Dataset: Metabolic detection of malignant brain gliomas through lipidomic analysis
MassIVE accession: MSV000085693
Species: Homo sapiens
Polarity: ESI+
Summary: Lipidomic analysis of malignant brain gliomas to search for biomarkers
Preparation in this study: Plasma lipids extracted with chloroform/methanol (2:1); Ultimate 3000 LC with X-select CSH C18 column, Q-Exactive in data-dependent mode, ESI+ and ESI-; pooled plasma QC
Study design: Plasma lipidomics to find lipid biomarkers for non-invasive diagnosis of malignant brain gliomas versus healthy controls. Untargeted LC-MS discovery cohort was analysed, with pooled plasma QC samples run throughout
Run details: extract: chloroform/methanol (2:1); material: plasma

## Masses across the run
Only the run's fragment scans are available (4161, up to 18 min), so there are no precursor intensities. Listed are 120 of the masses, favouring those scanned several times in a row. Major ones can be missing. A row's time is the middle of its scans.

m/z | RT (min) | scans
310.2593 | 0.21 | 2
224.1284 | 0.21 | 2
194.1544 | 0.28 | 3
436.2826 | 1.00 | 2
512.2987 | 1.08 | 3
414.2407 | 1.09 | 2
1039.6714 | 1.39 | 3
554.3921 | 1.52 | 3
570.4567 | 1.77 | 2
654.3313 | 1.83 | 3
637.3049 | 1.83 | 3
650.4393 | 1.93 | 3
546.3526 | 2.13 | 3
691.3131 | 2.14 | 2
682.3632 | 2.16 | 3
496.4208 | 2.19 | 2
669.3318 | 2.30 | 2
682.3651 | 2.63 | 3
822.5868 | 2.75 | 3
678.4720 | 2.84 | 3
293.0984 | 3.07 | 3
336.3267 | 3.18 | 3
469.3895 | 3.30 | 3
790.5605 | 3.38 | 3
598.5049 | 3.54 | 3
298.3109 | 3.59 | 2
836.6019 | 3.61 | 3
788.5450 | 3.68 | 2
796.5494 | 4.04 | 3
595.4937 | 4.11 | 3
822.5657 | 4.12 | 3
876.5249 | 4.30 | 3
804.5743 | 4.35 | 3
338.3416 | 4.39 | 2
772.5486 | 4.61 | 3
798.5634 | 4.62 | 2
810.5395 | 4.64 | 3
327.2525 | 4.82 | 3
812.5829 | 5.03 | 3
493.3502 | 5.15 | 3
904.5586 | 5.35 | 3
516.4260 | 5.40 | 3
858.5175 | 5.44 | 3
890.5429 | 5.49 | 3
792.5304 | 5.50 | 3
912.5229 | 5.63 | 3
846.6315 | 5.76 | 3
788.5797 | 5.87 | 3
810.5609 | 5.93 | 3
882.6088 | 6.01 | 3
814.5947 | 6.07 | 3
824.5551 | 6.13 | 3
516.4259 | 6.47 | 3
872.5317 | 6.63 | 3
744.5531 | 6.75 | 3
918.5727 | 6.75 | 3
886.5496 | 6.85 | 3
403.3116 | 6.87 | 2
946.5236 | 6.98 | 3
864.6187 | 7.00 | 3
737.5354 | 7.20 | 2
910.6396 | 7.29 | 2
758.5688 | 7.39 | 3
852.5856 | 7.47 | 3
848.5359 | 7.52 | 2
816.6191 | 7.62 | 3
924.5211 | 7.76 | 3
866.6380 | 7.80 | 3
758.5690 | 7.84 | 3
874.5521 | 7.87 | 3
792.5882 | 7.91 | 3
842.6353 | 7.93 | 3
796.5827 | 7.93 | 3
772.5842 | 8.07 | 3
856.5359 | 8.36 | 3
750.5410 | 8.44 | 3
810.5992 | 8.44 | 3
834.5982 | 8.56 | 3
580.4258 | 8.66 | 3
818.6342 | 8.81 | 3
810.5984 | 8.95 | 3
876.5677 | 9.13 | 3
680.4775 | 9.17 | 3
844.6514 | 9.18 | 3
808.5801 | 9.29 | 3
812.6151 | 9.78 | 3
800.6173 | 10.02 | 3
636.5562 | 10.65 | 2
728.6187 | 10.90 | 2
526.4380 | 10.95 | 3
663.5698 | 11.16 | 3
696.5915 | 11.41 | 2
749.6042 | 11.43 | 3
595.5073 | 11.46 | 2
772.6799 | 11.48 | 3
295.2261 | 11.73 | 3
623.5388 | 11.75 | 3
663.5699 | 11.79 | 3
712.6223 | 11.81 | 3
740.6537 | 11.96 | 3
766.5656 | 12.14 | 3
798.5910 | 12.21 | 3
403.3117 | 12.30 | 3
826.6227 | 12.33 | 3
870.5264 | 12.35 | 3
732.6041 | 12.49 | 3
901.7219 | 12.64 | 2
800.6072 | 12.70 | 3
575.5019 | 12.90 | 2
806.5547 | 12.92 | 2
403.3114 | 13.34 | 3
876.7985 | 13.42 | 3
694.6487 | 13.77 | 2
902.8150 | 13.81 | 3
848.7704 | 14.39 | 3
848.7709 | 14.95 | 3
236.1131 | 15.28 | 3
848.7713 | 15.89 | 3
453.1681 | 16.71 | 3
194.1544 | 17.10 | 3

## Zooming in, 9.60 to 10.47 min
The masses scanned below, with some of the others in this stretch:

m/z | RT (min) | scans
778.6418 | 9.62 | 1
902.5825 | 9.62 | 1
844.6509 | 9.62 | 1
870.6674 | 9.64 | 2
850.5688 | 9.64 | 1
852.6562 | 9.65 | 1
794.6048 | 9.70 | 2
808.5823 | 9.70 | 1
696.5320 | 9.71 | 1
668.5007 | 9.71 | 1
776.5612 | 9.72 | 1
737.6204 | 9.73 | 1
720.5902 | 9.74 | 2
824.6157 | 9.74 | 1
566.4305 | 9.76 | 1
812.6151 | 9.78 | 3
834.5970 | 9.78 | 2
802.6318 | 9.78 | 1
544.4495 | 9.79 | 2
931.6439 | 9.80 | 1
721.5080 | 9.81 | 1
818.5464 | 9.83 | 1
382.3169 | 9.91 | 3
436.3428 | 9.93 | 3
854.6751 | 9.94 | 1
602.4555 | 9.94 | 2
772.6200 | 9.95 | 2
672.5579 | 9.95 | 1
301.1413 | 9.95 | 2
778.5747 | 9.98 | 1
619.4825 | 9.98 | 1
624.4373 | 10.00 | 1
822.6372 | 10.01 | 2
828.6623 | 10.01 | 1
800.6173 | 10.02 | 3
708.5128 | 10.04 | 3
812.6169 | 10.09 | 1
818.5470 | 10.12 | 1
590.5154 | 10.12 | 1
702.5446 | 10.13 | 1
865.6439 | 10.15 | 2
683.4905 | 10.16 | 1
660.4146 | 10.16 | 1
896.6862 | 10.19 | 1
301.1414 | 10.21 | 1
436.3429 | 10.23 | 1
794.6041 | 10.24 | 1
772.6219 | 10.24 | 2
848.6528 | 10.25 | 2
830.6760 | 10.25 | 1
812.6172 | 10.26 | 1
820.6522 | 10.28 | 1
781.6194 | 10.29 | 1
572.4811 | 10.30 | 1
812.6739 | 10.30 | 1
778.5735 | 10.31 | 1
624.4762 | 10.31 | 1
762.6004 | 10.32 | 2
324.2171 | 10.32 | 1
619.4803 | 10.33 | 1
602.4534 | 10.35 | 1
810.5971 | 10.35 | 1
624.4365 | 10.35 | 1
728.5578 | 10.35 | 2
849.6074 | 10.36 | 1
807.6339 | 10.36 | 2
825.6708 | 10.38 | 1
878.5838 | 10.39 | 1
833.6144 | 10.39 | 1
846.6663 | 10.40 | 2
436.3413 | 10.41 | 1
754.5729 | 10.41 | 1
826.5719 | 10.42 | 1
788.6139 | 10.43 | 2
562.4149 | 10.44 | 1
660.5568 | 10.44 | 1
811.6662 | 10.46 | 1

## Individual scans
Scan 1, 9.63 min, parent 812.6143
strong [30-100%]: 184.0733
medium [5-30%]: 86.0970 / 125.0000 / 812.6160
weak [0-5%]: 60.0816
Fragments are those of a phosphatidylcholine. Mass fits PC 38:3, C46H86NO8P, as [M+H]+. Sum composition; the individual chains are not resolved.
Peak formulas, by exact mass:
812.6160: C46H87NO8P+ precursor
125.0000: C2H6O4P+
86.0970: C5H12N+
60.0816: C3H10N+

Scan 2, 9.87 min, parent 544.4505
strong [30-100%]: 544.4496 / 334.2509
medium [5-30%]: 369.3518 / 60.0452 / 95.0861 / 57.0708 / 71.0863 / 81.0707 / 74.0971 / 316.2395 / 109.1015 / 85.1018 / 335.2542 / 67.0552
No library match. Candidate ion formulas, none certain: C31H63NO4P+ 0.68. The first would be C31H62NO4P as [M+H]+. Assuming C31H63NO4P+: assigned ions: 334.2509 C17H37NO3P+, 109.1015 C8H13+, 95.0861 C7H11+, 85.1018 C6H13+, 81.0707 C6H9+, 74.0971 C4H12N+, 71.0863 C5H11+, 67.0552 C5H7+, 60.0452 C2H6NO+, 57.0708 C4H9+.

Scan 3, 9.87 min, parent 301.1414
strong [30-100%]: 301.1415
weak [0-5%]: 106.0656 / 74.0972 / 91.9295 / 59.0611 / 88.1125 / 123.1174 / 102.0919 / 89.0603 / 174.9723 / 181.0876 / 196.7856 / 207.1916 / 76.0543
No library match. No confident formula. Small ions: 123.1174 C9H15+, 106.0656 C7H8N+, 89.0603 C4H9O2+, 88.1125 C5H14N+, 74.0972 C4H12N+, 59.0611 C2H7N2+.

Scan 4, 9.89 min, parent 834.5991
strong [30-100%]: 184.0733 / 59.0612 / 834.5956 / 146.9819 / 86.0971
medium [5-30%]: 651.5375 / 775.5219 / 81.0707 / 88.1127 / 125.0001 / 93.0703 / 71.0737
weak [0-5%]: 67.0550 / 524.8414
This mass peaks at the same time as that of scan 1, and the two masses fit one molecule, C46H86NO8P, as [M+H]+ there and [M+Na]+ here. The ion is then C46H86NNaO8P+.
Peak formulas, by exact mass:
834.5956: C46H86NNaO8P+ precursor
146.9819: C2H5NaO4P+
93.0703: C7H9+
88.1127: C5H14N+
86.0971: C5H12N+
81.0707: C6H9+
67.0550: C5H7+

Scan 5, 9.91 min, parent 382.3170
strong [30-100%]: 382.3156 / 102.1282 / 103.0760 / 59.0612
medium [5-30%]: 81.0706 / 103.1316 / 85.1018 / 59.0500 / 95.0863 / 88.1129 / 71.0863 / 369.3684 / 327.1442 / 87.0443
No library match. Candidate ion formulas, none certain: C20H40N5O2+ 0.43. Small ions: 102.1282 C6H16N+, 95.0863 C7H11+, 88.1129 C5H14N+, 87.0443 C4H7O2+, 85.1018 C6H13+, 81.0706 C6H9+, 71.0863 C5H11+, 59.0612 C2H7N2+, 59.0500 C3H7O+.

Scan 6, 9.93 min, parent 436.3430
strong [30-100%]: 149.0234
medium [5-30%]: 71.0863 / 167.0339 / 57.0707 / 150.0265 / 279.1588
Likely formula C26H42O4 ([M+NH4]+, ion C26H46NO4+). (p = 0.92). Likely class: Benzene and substituted derivatives.
Ranked candidates for C26H42O4 [M+NH4]+:
Dinonyl phthalate, CCCCCCCCCOC(=O)c1ccccc1C(=O)OCCCCCCCCC 0.11
Octyl decyl phthalate, CCCCCCCCCCOC(=O)c1ccccc1C(=O)OCCCCCCCC 0.05
1-O-heptyl 2-O-undecyl benzene-1,2-dicarboxylate, CCCCCCCCCCCOC(=O)c1ccccc1C(=O)OCCCCCCC 0.04
bis(2-ethylheptyl) benzene-1,2-dicarboxylate, CCCCCC(CC)COC(=O)c1ccccc1C(=O)OCC(CC)CCCCC 0.03
something else 0.77
Peak formulas, by exact mass:
279.1588: C16H23O4+
167.0339: C8H7O4+
149.0234: C8H5O3+
71.0863: C5H11+
57.0707: C4H9+

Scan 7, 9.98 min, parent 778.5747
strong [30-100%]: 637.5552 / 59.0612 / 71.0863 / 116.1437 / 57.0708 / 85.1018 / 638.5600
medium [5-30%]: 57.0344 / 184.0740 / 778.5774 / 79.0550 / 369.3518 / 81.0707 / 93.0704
Best ion formula, uncertain: C45H81NO7P+.

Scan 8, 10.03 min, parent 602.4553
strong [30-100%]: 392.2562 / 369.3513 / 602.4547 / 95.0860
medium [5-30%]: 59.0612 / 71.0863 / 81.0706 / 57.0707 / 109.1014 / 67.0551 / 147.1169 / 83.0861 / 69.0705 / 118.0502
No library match. No confident formula. Small ions: 118.0502 C4H8NO3+, 109.1014 C8H13+, 95.0860 C7H11+, 83.0861 C6H11+, 81.0706 C6H9+, 71.0863 C5H11+, 69.0705 C5H9+, 67.0551 C5H7+, 59.0612 C2H7N2+, 57.0707 C4H9+.

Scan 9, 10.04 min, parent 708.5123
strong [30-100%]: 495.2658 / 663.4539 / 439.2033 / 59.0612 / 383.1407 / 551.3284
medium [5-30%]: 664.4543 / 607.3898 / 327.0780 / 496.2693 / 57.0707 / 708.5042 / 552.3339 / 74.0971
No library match. No confident formula. Small ions: 74.0971 C4H12N+, 59.0612 C2H7N2+, 57.0707 C4H9+.

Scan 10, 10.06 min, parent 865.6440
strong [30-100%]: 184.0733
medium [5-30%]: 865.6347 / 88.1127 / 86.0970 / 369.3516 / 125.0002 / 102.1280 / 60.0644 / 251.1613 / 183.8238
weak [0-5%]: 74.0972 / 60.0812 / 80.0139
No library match. No confident formula. Small ions: 102.1280 C6H16N+, 88.1127 C5H14N+, 86.0970 C5H12N+.

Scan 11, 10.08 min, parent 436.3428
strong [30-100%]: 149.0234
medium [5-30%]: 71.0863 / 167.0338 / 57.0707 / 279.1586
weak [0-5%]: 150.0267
Likely formula C26H42O4 ([M+NH4]+, ion C26H46NO4+). (p = 0.93). Likely class: Benzene and substituted derivatives.
Ranked candidates for C26H42O4 [M+NH4]+:
Dinonyl phthalate, CCCCCCCCCOC(=O)c1ccccc1C(=O)OCCCCCCCCC 0.11
Octyl decyl phthalate, CCCCCCCCCCOC(=O)c1ccccc1C(=O)OCCCCCCCC 0.05
1-O-heptyl 2-O-undecyl benzene-1,2-dicarboxylate, CCCCCCCCCCCOC(=O)c1ccccc1C(=O)OCCCCCCC 0.04
bis(2-ethylheptyl) benzene-1,2-dicarboxylate, CCCCCC(CC)COC(=O)c1ccccc1C(=O)OCC(CC)CCCCC 0.03
something else 0.77
Peak formulas, by exact mass:
279.1586: C16H23O4+
167.0338: C8H7O4+
149.0234: C8H5O3+
71.0863: C5H11+
57.0707: C4H9+

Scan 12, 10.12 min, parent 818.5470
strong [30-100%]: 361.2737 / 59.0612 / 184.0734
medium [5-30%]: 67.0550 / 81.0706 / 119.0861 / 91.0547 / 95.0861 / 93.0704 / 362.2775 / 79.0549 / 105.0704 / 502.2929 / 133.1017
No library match. No confident formula. Small ions: 133.1017 C10H13+, 119.0861 C9H11+, 105.0704 C8H9+, 95.0861 C7H11+, 93.0704 C7H9+, 91.0547 C7H7+, 81.0706 C6H9+, 79.0549 C6H7+, 67.0550 C5H7+, 59.0612 C2H7N2+.

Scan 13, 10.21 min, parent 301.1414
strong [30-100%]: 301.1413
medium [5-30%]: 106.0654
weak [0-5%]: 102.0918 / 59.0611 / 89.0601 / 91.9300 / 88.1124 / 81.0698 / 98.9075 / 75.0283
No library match. Candidate ion formulas, none certain: C14H17N6O2+ 0.10. Small ions: 106.0654 C7H8N+, 89.0601 C4H9O2+, 88.1124 C5H14N+, 81.0698 C6H9+, 59.0611 C2H7N2+.

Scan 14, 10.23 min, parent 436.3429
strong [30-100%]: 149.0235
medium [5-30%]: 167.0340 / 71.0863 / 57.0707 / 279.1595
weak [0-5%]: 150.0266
Likely formula C26H42O4 ([M+NH4]+, ion C26H46NO4+). (p = 0.93). Likely class: Benzene and substituted derivatives.
Ranked candidates for C26H42O4 [M+NH4]+:
Dinonyl phthalate, CCCCCCCCCOC(=O)c1ccccc1C(=O)OCCCCCCCCC 0.11
Octyl decyl phthalate, CCCCCCCCCCOC(=O)c1ccccc1C(=O)OCCCCCCCC 0.05
1-O-heptyl 2-O-undecyl benzene-1,2-dicarboxylate, CCCCCCCCCCCOC(=O)c1ccccc1C(=O)OCCCCCCC 0.04
bis(2-ethylheptyl) benzene-1,2-dicarboxylate, CCCCCC(CC)COC(=O)c1ccccc1C(=O)OCC(CC)CCCCC 0.03
something else 0.77
Peak formulas, by exact mass:
279.1595: C16H23O4+
167.0340: C8H7O4+
149.0235: C8H5O3+
71.0863: C5H11+
57.0707: C4H9+

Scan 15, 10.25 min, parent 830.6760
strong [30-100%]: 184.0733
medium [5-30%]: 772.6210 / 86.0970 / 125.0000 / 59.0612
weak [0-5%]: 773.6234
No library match. No confident formula. Small ions: 86.0970 C5H12N+, 59.0612 C2H7N2+.

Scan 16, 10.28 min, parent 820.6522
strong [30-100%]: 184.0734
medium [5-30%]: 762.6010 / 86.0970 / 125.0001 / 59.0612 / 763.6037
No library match. No confident formula. Small ions: 86.0970 C5H12N+, 59.0612 C2H7N2+.

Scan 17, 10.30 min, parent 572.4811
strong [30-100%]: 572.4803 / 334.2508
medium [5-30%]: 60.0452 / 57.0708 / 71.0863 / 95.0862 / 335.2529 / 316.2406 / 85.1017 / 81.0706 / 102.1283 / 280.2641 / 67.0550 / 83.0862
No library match. Candidate ion formulas, none certain: C33H67NO4P+ 0.08. Small ions: 102.1283 C6H16N+, 95.0862 C7H11+, 85.1017 C6H13+, 83.0862 C6H11+, 81.0706 C6H9+, 71.0863 C5H11+, 67.0550 C5H7+, 60.0452 C2H6NO+, 57.0708 C4H9+.

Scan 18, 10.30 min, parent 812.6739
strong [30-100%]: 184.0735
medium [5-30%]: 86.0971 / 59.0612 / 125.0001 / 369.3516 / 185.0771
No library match. No confident formula. Small ions: 86.0971 C5H12N+, 59.0612 C2H7N2+.

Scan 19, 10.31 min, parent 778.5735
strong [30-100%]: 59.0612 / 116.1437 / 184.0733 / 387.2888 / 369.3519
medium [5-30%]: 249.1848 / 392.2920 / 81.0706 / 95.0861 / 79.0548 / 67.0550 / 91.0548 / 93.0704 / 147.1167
Best ion formula, uncertain: C45H81NO7P+. (p = 0.77). Likely class: Glycerophospholipids.
Peak formulas, by exact mass:
392.2920: C20H43NO4P+
387.2888: C25H39O3+
369.3519: C27H45+
249.1848: C16H25O2+
147.1167: C11H15+
116.1437: C7H18N+
95.0861: C7H11+
93.0704: C7H9+
91.0548: C7H7+
81.0706: C6H9+
79.0548: C6H7+
67.0550: C5H7+

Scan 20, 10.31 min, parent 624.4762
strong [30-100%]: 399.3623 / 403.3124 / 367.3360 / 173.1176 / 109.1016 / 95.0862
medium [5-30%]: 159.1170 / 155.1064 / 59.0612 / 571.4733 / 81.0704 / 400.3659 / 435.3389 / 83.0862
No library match. No confident formula. Small ions: 159.1170 C12H15+, 109.1016 C8H13+, 95.0862 C7H11+, 83.0862 C6H11+, 81.0704 C6H9+, 59.0612 C2H7N2+.

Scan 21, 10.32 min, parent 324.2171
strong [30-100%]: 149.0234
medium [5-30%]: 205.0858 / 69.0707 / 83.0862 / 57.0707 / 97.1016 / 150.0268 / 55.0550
[M+NH4]+ of C18H26O4; a weak lead is 2-O-(3-methylbutyl) 1-O-pentyl benzene-1,2-dicarboxylate, CCCCCOC(=O)c1ccccc1C(=O)OCCC(C)C or something close to it. (p = 0.50). Likely class: Benzene and substituted derivatives.
Peak formulas, by exact mass:
149.0234: C8H5O3+
97.1016: C7H13+
83.0862: C6H11+
69.0707: C5H9+
57.0707: C4H9+
55.0550: C4H7+

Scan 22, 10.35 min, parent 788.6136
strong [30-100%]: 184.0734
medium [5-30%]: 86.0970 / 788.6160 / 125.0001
Lipid: PC 36:1 (C44H86NO8P, [M+H]+).
Peak formulas, by exact mass:
788.6160: C44H87NO8P+ precursor
125.0001: C2H6O4P+
86.0970: C5H12N+

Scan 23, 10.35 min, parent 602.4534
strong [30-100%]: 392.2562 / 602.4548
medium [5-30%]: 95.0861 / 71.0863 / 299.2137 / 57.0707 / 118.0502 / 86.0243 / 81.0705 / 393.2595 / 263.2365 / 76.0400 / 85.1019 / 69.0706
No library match. Candidate ion formulas, none certain: C33H65NO6P+ 0.58. Assuming C33H65NO6P+: assigned product ions: 392.2562 C19H39NO5P+, 263.2365 C18H31O+, 118.0502 C4H8NO3+, 95.0861 C7H11+, 86.0243 C3H4NO2+, 85.1019 C6H13+, 81.0705 C6H9+, 76.0400 C2H6NO2+, 71.0863 C5H11+, 69.0706 C5H9+, 57.0707 C4H9+.

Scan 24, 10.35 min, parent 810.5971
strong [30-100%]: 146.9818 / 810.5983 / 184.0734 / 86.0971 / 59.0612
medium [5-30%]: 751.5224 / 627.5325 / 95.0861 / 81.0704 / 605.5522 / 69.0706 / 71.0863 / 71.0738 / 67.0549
Appears at about the same time as scan 22, and the two masses fit one molecule, C44H86NO8P, as [M+H]+ there and [M+Na]+ here. From this scan alone: Ion formula C46H85NO8P+; adduct and structure open. A better scan would help confirm this.

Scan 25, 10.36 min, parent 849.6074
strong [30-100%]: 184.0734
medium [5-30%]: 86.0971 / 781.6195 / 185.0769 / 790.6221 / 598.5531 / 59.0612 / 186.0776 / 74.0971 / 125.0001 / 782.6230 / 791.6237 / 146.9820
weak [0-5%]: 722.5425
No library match. No confident formula. Small ions: 86.0971 C5H12N+, 74.0971 C4H12N+, 59.0612 C2H7N2+.

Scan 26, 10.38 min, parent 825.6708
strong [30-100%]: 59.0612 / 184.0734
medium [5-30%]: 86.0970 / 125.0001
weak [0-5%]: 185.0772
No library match. No confident formula. Small ions: 86.0970 C5H12N+, 59.0612 C2H7N2+.

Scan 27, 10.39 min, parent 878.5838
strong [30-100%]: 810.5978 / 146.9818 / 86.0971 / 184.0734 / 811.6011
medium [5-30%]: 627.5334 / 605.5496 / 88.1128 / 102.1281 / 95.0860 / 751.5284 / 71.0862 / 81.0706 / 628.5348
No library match. No confident formula. Small ions: 102.1281 C6H16N+, 95.0860 C7H11+, 88.1128 C5H14N+, 86.0971 C5H12N+, 81.0706 C6H9+, 71.0862 C5H11+.

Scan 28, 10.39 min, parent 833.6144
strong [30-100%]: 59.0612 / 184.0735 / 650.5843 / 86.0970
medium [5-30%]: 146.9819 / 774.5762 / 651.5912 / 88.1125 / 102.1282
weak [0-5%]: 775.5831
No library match. No confident formula. Small ions: 102.1282 C6H16N+, 88.1125 C5H14N+, 86.0970 C5H12N+, 59.0612 C2H7N2+.

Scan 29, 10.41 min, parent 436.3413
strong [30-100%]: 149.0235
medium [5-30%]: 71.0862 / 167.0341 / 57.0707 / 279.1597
Likely formula C26H42O4 ([M+NH4]+, ion C26H46NO4+). (p = 0.93).
Ranked candidates for C26H42O4 [M+NH4]+:
Dinonyl phthalate, CCCCCCCCCOC(=O)c1ccccc1C(=O)OCCCCCCCCC 0.11
Octyl decyl phthalate, CCCCCCCCCCOC(=O)c1ccccc1C(=O)OCCCCCCCC 0.05
1-O-heptyl 2-O-undecyl benzene-1,2-dicarboxylate, CCCCCCCCCCCOC(=O)c1ccccc1C(=O)OCCCCCCC 0.04
bis(2-ethylheptyl) benzene-1,2-dicarboxylate, CCCCCC(CC)COC(=O)c1ccccc1C(=O)OCC(CC)CCCCC 0.03
something else 0.77
Peak formulas, by exact mass:
279.1597: C16H23O4+
167.0341: C8H7O4+
149.0235: C8H5O3+
71.0862: C5H11+
57.0707: C4H9+

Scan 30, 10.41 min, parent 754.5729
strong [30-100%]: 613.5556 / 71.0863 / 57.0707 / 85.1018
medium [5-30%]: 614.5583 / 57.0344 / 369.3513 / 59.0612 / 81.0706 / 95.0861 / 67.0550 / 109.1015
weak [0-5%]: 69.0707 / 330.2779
Best ion formula, uncertain: C43H81NO7P+. (p = 0.88).
Peak formulas, by exact mass:
613.5556: C41H73O3+
369.3513: C27H45+
109.1015: C8H13+
95.0861: C7H11+
85.1018: C6H13+
81.0706: C6H9+
71.0863: C5H11+
69.0707: C5H9+
67.0550: C5H7+
57.0707: C4H9+
57.0344: C3H5O+

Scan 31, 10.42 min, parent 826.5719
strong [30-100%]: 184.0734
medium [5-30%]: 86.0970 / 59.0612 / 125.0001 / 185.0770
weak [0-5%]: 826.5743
Appears at about the same time as scan 22, and together they fit one molecule, C44H86NO8P, as [M+H]+ there and [M+K]+ here. Probably PC 36:1, C44H86NO8P, as [M+K]+. This ion alone may not settle the call. (p = 0.79).
Peak formulas, by exact mass:
826.5743: C44H86KNO8P+ precursor
86.0970: C5H12N+

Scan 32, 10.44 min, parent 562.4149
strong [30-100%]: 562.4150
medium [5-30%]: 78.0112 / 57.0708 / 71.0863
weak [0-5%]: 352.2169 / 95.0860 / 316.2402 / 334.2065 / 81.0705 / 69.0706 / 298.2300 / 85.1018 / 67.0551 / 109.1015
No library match. No confident formula. Small ions: 109.1015 C8H13+, 95.0860 C7H11+, 85.1018 C6H13+, 81.0705 C6H9+, 71.0863 C5H11+, 69.0706 C5H9+, 67.0551 C5H7+, 57.0708 C4H9+.

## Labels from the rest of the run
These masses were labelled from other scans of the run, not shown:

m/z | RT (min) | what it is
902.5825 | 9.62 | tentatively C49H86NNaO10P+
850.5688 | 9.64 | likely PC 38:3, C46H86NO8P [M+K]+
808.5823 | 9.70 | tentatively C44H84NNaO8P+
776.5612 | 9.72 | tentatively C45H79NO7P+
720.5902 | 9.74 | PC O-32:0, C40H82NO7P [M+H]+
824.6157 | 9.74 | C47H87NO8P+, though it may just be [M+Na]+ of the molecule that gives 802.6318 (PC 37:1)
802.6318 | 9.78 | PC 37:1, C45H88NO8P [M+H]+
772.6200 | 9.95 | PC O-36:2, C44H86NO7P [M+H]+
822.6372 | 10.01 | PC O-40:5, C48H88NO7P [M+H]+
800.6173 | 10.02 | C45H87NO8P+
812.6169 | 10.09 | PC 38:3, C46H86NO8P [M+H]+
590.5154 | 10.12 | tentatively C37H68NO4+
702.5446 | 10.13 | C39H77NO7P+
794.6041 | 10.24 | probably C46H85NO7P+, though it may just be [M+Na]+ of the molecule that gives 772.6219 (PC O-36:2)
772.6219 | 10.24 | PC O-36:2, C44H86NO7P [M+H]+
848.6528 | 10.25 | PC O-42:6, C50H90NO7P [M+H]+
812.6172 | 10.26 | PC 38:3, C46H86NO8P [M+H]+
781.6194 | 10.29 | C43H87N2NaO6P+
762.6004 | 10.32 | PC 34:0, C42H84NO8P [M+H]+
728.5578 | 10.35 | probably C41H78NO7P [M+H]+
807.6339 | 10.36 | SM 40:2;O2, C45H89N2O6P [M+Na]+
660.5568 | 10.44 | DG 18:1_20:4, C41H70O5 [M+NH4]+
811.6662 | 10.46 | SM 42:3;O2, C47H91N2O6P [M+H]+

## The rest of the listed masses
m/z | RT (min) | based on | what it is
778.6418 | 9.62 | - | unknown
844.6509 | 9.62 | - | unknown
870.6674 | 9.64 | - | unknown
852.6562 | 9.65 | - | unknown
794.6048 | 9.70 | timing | probably [M+H-H2O]+ of the molecule that gives 850.5688 (likely PC 38:3)
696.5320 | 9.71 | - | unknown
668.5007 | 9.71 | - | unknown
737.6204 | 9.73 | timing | probably [M+NH4]+ of the molecule that gives 720.5902 (PC O-32:0)
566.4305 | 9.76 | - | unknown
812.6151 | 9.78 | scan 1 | PC 38:3, C46H86NO8P [M+H]+
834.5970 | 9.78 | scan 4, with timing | probably [M+Na]+ of the molecule that gives 812.6151 (PC 38:3)
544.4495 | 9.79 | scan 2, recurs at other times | unknown (perhaps background, or a peak's tail)
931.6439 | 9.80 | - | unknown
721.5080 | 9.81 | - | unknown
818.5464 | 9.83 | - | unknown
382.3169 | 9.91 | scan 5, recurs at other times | unknown (perhaps background, or a peak's tail)
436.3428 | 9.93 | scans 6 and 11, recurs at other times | probably C26H42O4 [M+NH4]+ (perhaps background, or a peak's tail)
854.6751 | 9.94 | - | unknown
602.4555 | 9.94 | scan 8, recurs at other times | unknown (perhaps background, or a peak's tail)
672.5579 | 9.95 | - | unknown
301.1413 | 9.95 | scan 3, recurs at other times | unknown (perhaps background, or a peak's tail)
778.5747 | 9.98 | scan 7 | tentatively C45H81NO7P+
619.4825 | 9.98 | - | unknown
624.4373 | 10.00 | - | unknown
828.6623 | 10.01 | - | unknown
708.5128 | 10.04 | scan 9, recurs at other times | unknown (perhaps background, or a peak's tail)
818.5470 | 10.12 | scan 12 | unknown
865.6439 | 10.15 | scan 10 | unknown
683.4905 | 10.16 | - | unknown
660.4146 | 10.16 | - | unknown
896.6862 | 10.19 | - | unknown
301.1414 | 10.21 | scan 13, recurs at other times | unknown (perhaps background, or a peak's tail)
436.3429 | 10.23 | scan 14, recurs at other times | probably C26H42O4 [M+NH4]+ (perhaps background, or a peak's tail)
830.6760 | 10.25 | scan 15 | unknown
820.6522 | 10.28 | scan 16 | unknown
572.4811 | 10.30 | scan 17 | unknown
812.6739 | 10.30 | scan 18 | unknown
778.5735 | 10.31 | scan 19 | tentatively C45H81NO7P+
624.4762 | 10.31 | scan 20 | unknown
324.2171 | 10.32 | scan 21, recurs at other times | tentatively 2-O-(3-methylbutyl) 1-O-pentyl benzene-1,2-dicarboxylate or an isomer, C18H26O4 [M+NH4]+, usually a lab contaminant (perhaps background, or a peak's tail)
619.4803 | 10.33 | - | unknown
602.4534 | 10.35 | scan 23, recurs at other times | unknown (perhaps background, or a peak's tail)
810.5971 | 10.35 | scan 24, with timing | probably C46H85NO8P+, though it may just be [M+Na]+ of the molecule that gives 788.6139 (PC 36:1)
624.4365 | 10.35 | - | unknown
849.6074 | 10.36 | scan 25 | unknown
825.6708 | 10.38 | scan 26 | unknown
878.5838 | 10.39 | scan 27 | unknown
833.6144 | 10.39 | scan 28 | unknown
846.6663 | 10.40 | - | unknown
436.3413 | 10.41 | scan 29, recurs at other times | probably C26H42O4 [M+NH4]+ (perhaps background, or a peak's tail)
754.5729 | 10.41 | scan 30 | tentatively C43H81NO7P+
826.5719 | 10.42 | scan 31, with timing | probably [M+K]+ of the molecule that gives 788.6139 (PC 36:1)
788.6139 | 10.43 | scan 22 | PC 36:1, C44H86NO8P [M+H]+
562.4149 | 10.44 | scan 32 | unknown

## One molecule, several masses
- At 9.64 min, 2 masses probably come from one molecule, likely PC 38:3 (C46H86NO8P): 850.5688 [M+K]+ and 794.6048 [M+H-H2O]+.
- At 9.74 min, 2 masses probably come from one molecule, PC O-32:0 (C40H82NO7P): 720.5902 [M+H]+ and 737.6204 [M+NH4]+.
- At 9.78 min, 2 masses probably come from one molecule, PC 38:3 (C46H86NO8P): 812.6151 [M+H]+ and 834.5970 [M+Na]+.
- At 10.43 min, 2 masses probably come from one molecule, PC 36:1 (C44H86NO8P): 788.6139 [M+H]+ and 826.5719 [M+K]+.